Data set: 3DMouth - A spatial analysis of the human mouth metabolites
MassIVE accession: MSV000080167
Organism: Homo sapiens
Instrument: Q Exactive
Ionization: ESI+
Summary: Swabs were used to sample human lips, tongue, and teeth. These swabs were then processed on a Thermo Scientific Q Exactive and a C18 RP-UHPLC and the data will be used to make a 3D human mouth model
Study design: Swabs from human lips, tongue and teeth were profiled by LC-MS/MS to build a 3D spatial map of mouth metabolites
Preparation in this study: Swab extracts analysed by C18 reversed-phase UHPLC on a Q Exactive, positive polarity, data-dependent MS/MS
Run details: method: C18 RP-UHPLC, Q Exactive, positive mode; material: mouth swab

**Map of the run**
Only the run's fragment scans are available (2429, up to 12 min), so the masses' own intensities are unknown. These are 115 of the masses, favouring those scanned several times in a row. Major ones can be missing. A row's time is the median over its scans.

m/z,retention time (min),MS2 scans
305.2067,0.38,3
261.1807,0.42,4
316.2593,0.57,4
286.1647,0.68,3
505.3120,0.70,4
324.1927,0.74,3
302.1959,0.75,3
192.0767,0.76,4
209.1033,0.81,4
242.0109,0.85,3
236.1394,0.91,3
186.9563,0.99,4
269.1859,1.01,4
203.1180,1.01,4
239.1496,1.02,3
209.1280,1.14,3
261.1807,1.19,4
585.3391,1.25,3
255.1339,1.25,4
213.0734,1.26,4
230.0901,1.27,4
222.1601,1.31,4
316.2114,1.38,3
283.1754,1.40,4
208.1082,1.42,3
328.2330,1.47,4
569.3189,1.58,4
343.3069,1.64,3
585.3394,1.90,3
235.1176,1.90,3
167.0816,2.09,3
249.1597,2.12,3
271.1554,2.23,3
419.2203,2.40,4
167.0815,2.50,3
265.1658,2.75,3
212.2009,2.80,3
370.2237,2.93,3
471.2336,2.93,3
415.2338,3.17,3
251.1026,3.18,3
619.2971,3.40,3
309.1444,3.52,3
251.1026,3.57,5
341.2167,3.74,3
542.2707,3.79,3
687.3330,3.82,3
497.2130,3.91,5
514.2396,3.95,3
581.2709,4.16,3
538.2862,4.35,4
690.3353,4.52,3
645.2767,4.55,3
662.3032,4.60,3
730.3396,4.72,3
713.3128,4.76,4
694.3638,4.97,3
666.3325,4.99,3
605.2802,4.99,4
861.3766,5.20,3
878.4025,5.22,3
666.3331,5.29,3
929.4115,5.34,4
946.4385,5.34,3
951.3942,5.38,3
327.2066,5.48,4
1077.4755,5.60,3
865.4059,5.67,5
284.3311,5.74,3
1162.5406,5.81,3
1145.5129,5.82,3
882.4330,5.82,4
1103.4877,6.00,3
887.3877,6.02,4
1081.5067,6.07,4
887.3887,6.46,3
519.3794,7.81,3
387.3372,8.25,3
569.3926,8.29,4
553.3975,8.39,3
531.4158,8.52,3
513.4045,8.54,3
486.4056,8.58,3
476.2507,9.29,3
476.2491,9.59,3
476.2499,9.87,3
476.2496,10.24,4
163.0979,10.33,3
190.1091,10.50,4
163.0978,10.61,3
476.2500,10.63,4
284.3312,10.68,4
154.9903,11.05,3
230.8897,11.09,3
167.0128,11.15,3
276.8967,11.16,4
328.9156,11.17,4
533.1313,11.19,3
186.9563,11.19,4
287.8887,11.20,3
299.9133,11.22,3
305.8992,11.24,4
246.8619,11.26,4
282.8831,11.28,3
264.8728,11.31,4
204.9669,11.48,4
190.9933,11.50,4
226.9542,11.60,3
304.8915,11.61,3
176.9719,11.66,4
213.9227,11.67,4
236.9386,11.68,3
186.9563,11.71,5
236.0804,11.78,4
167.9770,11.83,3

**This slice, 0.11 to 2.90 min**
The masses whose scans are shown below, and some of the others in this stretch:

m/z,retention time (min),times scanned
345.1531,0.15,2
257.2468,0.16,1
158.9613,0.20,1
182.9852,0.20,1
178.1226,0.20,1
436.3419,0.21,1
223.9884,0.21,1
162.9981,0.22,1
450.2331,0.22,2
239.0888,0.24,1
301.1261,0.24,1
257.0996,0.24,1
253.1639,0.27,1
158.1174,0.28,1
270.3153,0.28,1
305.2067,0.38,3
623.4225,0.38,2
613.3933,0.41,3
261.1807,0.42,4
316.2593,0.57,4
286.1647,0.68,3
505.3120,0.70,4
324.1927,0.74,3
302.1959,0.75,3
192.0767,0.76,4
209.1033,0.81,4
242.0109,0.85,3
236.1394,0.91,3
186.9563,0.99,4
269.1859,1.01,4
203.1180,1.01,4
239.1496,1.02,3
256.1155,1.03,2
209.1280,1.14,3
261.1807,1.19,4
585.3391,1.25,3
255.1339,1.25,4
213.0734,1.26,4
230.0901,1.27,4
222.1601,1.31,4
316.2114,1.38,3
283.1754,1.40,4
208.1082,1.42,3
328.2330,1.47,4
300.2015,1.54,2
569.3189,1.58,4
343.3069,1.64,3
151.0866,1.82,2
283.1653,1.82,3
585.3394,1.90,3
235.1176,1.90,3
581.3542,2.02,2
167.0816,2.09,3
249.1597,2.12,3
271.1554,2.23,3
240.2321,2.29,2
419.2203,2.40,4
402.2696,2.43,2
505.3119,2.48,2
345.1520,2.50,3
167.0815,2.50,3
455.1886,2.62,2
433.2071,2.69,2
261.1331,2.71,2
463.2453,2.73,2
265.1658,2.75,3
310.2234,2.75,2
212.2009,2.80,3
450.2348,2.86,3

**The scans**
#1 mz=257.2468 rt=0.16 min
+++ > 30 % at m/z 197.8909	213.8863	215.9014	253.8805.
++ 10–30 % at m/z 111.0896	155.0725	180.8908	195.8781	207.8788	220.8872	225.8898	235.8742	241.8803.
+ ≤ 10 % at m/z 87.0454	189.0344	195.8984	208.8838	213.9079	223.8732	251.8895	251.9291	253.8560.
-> Reads as inorganic or metal-containing ion. (p = 0.80)

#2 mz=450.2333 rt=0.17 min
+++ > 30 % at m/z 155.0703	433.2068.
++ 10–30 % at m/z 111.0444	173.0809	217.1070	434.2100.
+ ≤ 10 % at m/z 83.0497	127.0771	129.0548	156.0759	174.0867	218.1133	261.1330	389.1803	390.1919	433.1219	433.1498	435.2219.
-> Likely 1,4,7,14,17,20-hexaoxacyclohexacosane-8,13,21,26-tetrone, O=C1CCCCC(=O)OCCOCCOC(=O)CCCCC(=O)OCCOCCO1 (C20H32O10, [M+NH4]+). (p = 0.74). Class: Carboxylic acids and derivatives.
Structure candidates for C20H32O10 [M+NH4]+, most likely first:
1,4,7,14,17,20-hexaoxacyclohexacosane-8,13,21,26-tetrone, O=C1CCCCC(=O)OCCOCCOC(=O)CCCCC(=O)OCCOCCO1: 0.74
something else: 0.26
Assigned peaks:
m/z 433.2068 C20H33O10+ (NH3 lost)
m/z 389.1803 C18H29O9+ (C2H7NO lost)
m/z 217.1070 C10H17O5+
m/z 111.0444 C6H7O2+
m/z 83.0497 C5H7O+

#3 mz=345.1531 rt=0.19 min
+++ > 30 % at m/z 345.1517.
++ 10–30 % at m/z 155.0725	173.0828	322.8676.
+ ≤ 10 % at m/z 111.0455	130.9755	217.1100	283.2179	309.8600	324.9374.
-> Best ion formula, uncertain: C16H25O8+. Possibly formed in the source. (p = 0.63).
Assigned peaks:
m/z 345.1517 C16H25O8+ (precursor)
m/z 217.1100 C10H17O5+ (C6H8O3 lost)
m/z 111.0455 C6H7O2+

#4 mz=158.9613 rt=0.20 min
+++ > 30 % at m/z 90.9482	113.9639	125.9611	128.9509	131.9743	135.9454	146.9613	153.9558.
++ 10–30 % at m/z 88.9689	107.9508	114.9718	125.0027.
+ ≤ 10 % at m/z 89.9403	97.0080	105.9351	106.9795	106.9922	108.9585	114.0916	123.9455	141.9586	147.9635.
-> Reads as salt cluster ion. (p = 0.80)

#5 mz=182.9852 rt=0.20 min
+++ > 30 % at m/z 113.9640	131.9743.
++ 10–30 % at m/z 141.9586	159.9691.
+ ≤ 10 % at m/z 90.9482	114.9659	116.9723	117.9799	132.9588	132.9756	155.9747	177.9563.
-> Reads as inorganic or metal-containing ion. (p = 0.80)

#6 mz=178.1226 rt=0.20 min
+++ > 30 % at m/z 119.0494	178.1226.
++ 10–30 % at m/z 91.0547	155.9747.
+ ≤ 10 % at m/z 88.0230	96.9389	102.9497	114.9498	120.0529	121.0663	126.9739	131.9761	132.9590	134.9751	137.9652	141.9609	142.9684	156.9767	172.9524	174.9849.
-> Best ion formula, uncertain: C11H16NO+. (p = 0.87).
Assigned peaks:
m/z 178.1226 C11H16NO+ (precursor)
m/z 119.0494 C8H7O+ (C3H9N lost)
m/z 91.0547 C7H7+ (C4H9NO lost)

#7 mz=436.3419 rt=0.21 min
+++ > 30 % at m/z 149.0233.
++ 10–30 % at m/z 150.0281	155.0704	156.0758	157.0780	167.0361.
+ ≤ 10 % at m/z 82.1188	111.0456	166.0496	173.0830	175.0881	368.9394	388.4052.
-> C26H46NO4+; most likely C26H42O4 as [M+NH4]+. No structure assigned. This scan alone may not settle the call. (p = 0.78).
Structure candidates for C26H42O4 [M+NH4]+, most likely first:
Dinonyl phthalate, CCCCCCCCCOC(=O)c1ccccc1C(=O)OCCCCCCCCC: 0.07
dinonan-2-yl benzene-1,3-dicarboxylate, CCCCCCCC(C)OC(=O)c1cccc(C(=O)OC(C)CCCCCCC)c1: 0.03
something else: 0.90
Assigned peaks:
m/z 167.0361 C8H7O4+
m/z 149.0233 C8H5O3+
m/z 111.0456 C6H7O2+

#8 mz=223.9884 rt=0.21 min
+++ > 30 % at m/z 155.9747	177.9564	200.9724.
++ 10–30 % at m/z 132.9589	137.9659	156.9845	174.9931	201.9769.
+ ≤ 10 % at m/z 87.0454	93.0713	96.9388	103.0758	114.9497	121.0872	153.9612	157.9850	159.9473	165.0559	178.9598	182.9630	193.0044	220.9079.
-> Reads as inorganic or metal-containing ion. (p = 0.80)

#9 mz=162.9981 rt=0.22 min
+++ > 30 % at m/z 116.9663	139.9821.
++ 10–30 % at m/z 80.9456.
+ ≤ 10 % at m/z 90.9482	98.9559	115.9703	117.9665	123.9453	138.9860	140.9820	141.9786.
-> Reads as inorganic or metal-containing ion. (p = 0.80)

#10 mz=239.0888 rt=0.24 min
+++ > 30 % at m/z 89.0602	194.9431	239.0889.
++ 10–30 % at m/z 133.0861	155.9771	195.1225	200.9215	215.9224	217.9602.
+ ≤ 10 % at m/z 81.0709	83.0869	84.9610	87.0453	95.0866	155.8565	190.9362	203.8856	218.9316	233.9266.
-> The ion is C10H16NaO5+. This ion alone may not settle the call.

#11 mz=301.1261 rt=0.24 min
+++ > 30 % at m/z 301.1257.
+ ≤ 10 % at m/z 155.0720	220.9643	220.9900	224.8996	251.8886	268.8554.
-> Best ion formula, uncertain: C12H22NaO7+. This scan alone may not settle the call.

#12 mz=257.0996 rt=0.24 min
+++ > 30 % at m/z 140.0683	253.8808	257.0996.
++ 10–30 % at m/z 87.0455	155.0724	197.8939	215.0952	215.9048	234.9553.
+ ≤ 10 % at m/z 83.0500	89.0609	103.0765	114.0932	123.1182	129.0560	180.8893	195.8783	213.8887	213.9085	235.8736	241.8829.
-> The ion is C10H18NaO6+. This ion alone may not settle the call. Some main peaks are unassigned, so the spectrum may be mixed.

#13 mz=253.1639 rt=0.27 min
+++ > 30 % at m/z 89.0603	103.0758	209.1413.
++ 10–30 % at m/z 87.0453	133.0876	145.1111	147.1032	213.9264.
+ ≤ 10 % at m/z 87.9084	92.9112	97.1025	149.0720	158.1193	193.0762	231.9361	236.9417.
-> [M+H]+ of C11H24O6; a weak lead is 2,5,8,11,14-Pentaoxahexadecan-16-ol, COCCOCCOCCOCCOCCO or something close to it. (p = 0.65).
Structure candidates for C11H24O6 [M+H]+, most likely first:
2,5,8,11,14-Pentaoxahexadecan-16-ol, COCCOCCOCCOCCOCCO: 0.39
something else: 0.61
Assigned peaks:
m/z 209.1413 C9H21O5+ (C2H4O lost)
m/z 147.1032 C7H15O3+ (C4H10O3 lost)
m/z 133.0876 C6H13O3+ (C5H12O3 lost)
m/z 103.0758 C5H11O2+ (C6H14O4 lost)
m/z 97.1025 C7H13+
m/z 89.0603 C4H9O2+ (C7H16O4 lost)
m/z 87.0453 C4H7O2+

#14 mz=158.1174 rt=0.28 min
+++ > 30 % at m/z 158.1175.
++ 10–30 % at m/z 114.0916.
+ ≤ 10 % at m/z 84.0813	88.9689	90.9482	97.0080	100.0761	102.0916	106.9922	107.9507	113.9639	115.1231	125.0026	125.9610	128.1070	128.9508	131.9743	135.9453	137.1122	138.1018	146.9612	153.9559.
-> The ion is C8H16NO2+. This scan alone may not settle the call.

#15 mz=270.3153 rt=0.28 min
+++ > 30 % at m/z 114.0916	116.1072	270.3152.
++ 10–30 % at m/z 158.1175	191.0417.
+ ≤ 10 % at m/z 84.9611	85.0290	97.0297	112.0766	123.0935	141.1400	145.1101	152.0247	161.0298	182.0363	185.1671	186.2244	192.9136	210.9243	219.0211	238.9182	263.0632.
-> Best ion formula, uncertain: C18H40N+. This scan alone may not settle the call. Some main peaks are unassigned, so the spectrum may be mixed.

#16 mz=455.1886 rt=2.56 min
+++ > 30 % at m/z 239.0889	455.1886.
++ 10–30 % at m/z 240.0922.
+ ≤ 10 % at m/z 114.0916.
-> Best ion formula, uncertain: C20H32NaO10+. This ion alone may not settle the call. (p = 0.71)

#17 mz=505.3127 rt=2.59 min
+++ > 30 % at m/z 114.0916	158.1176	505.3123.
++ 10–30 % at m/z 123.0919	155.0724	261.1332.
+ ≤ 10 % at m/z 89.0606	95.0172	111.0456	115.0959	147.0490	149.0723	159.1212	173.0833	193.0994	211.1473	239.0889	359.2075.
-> Best ion formula, uncertain: C24H45N2O9+. (p = 0.50).
Assigned peaks:
m/z 505.3123 C24H45N2O9+ (precursor)
m/z 261.1332 C12H21O6+
m/z 158.1176 C8H16NO2+
m/z 123.0919 C7H11N2+
m/z 114.0916 C6H12NO+
m/z 111.0456 C6H7O2+

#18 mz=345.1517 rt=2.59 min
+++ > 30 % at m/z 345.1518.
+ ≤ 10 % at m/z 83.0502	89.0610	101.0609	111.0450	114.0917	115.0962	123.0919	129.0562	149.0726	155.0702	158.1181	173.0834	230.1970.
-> Best ion formula, uncertain: C14H26NaO8+. This scan alone may not settle the call.

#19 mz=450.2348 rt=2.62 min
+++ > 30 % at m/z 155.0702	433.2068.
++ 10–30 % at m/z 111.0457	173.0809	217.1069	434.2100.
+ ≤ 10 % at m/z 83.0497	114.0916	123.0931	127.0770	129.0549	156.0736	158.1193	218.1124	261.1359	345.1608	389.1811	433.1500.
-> Likely 1,4,7,14,17,20-hexaoxacyclohexacosane-8,13,21,26-tetrone, O=C1CCCCC(=O)OCCOCCOC(=O)CCCCC(=O)OCCOCCO1 (C20H32O10, [M+NH4]+). (p = 0.74). Class: Carboxylic acids and derivatives.
Structure candidates for C20H32O10 [M+NH4]+, most likely first:
1,4,7,14,17,20-hexaoxacyclohexacosane-8,13,21,26-tetrone, O=C1CCCCC(=O)OCCOCCOC(=O)CCCCC(=O)OCCOCCO1: 0.74
something else: 0.26
Assigned peaks:
m/z 433.2068 C20H33O10+ (NH3 lost)
m/z 389.1811 C18H29O9+ (C2H7NO lost)
m/z 261.1359 C12H21O6+ (C8H15NO4 lost)
m/z 217.1069 C10H17O5+
m/z 129.0549 C6H9O3+
m/z 111.0457 C6H7O2+
m/z 83.0497 C5H7O+

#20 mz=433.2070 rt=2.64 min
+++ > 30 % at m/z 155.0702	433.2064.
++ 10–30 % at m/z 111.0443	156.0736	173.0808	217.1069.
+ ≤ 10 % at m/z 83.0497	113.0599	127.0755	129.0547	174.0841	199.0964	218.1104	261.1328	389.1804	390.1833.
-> [M+H]+ of C20H32O10; best candidate, uncertain: 1,4,7,14,17,20-hexaoxacyclohexacosane-8,13,21,26-tetrone, O=C1CCCCC(=O)OCCOCCOC(=O)CCCCC(=O)OCCOCCO1. (p = 0.67).
Structure candidates for C20H32O10 [M+H]+, most likely first:
1,4,7,14,17,20-hexaoxacyclohexacosane-8,13,21,26-tetrone, O=C1CCCCC(=O)OCCOCCOC(=O)CCCCC(=O)OCCOCCO1: 0.67
something else: 0.33
Assigned peaks:
m/z 433.2064 C20H33O10+ (precursor)
m/z 389.1804 C18H29O9+ (C2H4O lost)
m/z 217.1069 C10H17O5+
m/z 129.0547 C6H9O3+
m/z 127.0755 C7H11O2+
m/z 111.0443 C6H7O2+
m/z 83.0497 C5H7O+

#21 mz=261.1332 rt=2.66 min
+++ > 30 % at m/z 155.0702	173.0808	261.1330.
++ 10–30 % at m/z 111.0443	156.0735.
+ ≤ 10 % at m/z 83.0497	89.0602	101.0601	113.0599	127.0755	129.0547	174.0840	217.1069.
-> Likely magnesium adduct ion: MgC12H19N3O2+. (p = 0.65)

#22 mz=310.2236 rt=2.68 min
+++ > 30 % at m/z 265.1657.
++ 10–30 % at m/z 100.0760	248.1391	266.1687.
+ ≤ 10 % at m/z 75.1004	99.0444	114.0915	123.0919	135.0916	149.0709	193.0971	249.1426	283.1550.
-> Mass differences fit C2H7N to 265.1657. Tentative formulas, best first: C14H32NO6+ 0.17.

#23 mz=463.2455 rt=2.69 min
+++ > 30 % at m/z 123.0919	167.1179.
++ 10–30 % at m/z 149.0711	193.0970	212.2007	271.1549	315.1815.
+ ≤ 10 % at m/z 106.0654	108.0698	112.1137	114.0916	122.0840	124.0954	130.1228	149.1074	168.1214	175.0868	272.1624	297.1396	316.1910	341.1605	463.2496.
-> C25H31N6O3+; most likely C25H30N6O3 as [M+H]+. No structure assigned. (p = 0.87).
Assigned peaks:
m/z 463.2496 C25H31N6O3+ (precursor)
m/z 341.1605 C18H21N4O3+ (C7H10N2 lost)
m/z 315.1815 C17H23N4O2+ (C8H8N2O lost)
m/z 193.0970 C10H13N2O2+
m/z 175.0868 C10H11N2O+
m/z 167.1179 C9H15N2O+
m/z 149.1074 C9H13N2+
m/z 149.0711 C8H9N2O+
m/z 130.1228 C7H16NO+
m/z 123.0919 C7H11N2+
m/z 114.0916 C6H12NO+
m/z 106.0654 C7H8N+

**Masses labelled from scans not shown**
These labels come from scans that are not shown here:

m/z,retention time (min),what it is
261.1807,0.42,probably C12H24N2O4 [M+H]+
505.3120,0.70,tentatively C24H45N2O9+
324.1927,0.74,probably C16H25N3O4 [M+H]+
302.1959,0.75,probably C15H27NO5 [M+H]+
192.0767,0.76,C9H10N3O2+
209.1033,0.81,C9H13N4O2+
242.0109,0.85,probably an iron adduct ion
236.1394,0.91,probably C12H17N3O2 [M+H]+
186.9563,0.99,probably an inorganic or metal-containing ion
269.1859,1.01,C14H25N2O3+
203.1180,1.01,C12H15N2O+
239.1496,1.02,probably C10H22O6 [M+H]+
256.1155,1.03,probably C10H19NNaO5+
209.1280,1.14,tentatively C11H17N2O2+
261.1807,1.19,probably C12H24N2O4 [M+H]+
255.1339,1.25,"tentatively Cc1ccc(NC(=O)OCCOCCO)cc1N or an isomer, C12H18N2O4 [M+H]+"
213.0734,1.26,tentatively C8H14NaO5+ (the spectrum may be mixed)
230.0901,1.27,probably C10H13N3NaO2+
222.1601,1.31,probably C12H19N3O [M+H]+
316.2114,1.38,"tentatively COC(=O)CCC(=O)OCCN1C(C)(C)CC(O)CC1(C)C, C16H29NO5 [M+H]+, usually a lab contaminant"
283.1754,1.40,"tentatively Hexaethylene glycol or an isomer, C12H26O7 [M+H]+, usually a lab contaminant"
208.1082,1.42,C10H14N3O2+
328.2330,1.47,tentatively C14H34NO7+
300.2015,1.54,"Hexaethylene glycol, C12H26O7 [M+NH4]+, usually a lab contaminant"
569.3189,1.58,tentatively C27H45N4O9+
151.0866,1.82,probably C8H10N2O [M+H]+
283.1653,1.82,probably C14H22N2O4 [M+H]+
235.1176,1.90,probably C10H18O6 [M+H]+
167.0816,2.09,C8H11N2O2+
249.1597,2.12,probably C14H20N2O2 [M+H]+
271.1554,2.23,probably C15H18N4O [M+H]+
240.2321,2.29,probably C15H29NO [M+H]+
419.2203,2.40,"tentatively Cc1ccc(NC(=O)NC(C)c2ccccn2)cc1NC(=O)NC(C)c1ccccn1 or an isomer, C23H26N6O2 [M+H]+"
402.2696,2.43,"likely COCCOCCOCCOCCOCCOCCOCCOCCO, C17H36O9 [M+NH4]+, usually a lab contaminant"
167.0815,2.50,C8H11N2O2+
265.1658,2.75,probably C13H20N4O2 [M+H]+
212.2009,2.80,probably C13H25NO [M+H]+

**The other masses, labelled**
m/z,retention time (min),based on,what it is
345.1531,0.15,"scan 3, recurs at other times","tentatively C16H25O8+ (perhaps background, or a peak's tail)"
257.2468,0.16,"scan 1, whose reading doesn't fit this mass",unknown
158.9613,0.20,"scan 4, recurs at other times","probably a salt cluster ion (perhaps background, or a peak's tail)"
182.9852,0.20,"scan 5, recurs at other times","probably an inorganic or metal-containing ion (perhaps background, or a peak's tail)"
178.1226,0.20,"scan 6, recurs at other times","tentatively C11H16NO+ (perhaps background, or a peak's tail)"
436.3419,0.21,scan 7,probably C26H42O4 [M+NH4]+
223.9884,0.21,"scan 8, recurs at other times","probably an inorganic or metal-containing ion (perhaps background, or a peak's tail)"
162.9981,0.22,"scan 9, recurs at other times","probably an inorganic or metal-containing ion (perhaps background, or a peak's tail)"
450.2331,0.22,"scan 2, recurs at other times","likely 1,4,7,14,17,20-hexaoxacyclohexacosane-8,13,21,26-tetrone, C20H32O10 [M+NH4]+, usually a lab contaminant (perhaps background, or a peak's tail)"
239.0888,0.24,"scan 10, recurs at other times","probably C10H16NaO5+ (perhaps background, or a peak's tail)"
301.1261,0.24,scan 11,tentatively C12H22NaO7+
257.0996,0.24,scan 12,probably C10H18NaO6+ (the spectrum may be mixed)
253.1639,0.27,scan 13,"tentatively 2,5,8,11,14-Pentaoxahexadecan-16-ol or an isomer, C11H24O6 [M+H]+, usually a lab contaminant"
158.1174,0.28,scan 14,probably C8H16NO2+
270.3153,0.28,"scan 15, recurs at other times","tentatively C18H40N+ (the spectrum may be mixed) (perhaps background, or a peak's tail)"
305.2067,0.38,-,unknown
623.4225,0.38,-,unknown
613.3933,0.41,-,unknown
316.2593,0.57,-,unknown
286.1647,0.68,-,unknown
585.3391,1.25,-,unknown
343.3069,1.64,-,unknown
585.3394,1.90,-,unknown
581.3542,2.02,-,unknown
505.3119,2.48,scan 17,tentatively C24H45N2O9+
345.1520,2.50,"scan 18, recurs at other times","tentatively C14H26NaO8+ (perhaps background, or a peak's tail)"
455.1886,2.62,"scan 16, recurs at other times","tentatively C20H32NaO10+ (perhaps background, or a peak's tail)"
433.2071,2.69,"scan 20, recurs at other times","tentatively 1,4,7,14,17,20-hexaoxacyclohexacosane-8,13,21,26-tetrone, C20H32O10 [M+H]+, usually a lab contaminant (perhaps background, or a peak's tail)"
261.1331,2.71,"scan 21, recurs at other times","probably a magnesium adduct ion (perhaps background, or a peak's tail)"
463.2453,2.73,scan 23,probably C25H30N6O3 [M+H]+
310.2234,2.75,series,"probably an ethoxylated polymer, in a series 44.026 Da apart in neutral mass"
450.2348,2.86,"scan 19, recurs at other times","likely 1,4,7,14,17,20-hexaoxacyclohexacosane-8,13,21,26-tetrone, C20H32O10 [M+NH4]+, usually a lab contaminant (perhaps background, or a peak's tail)"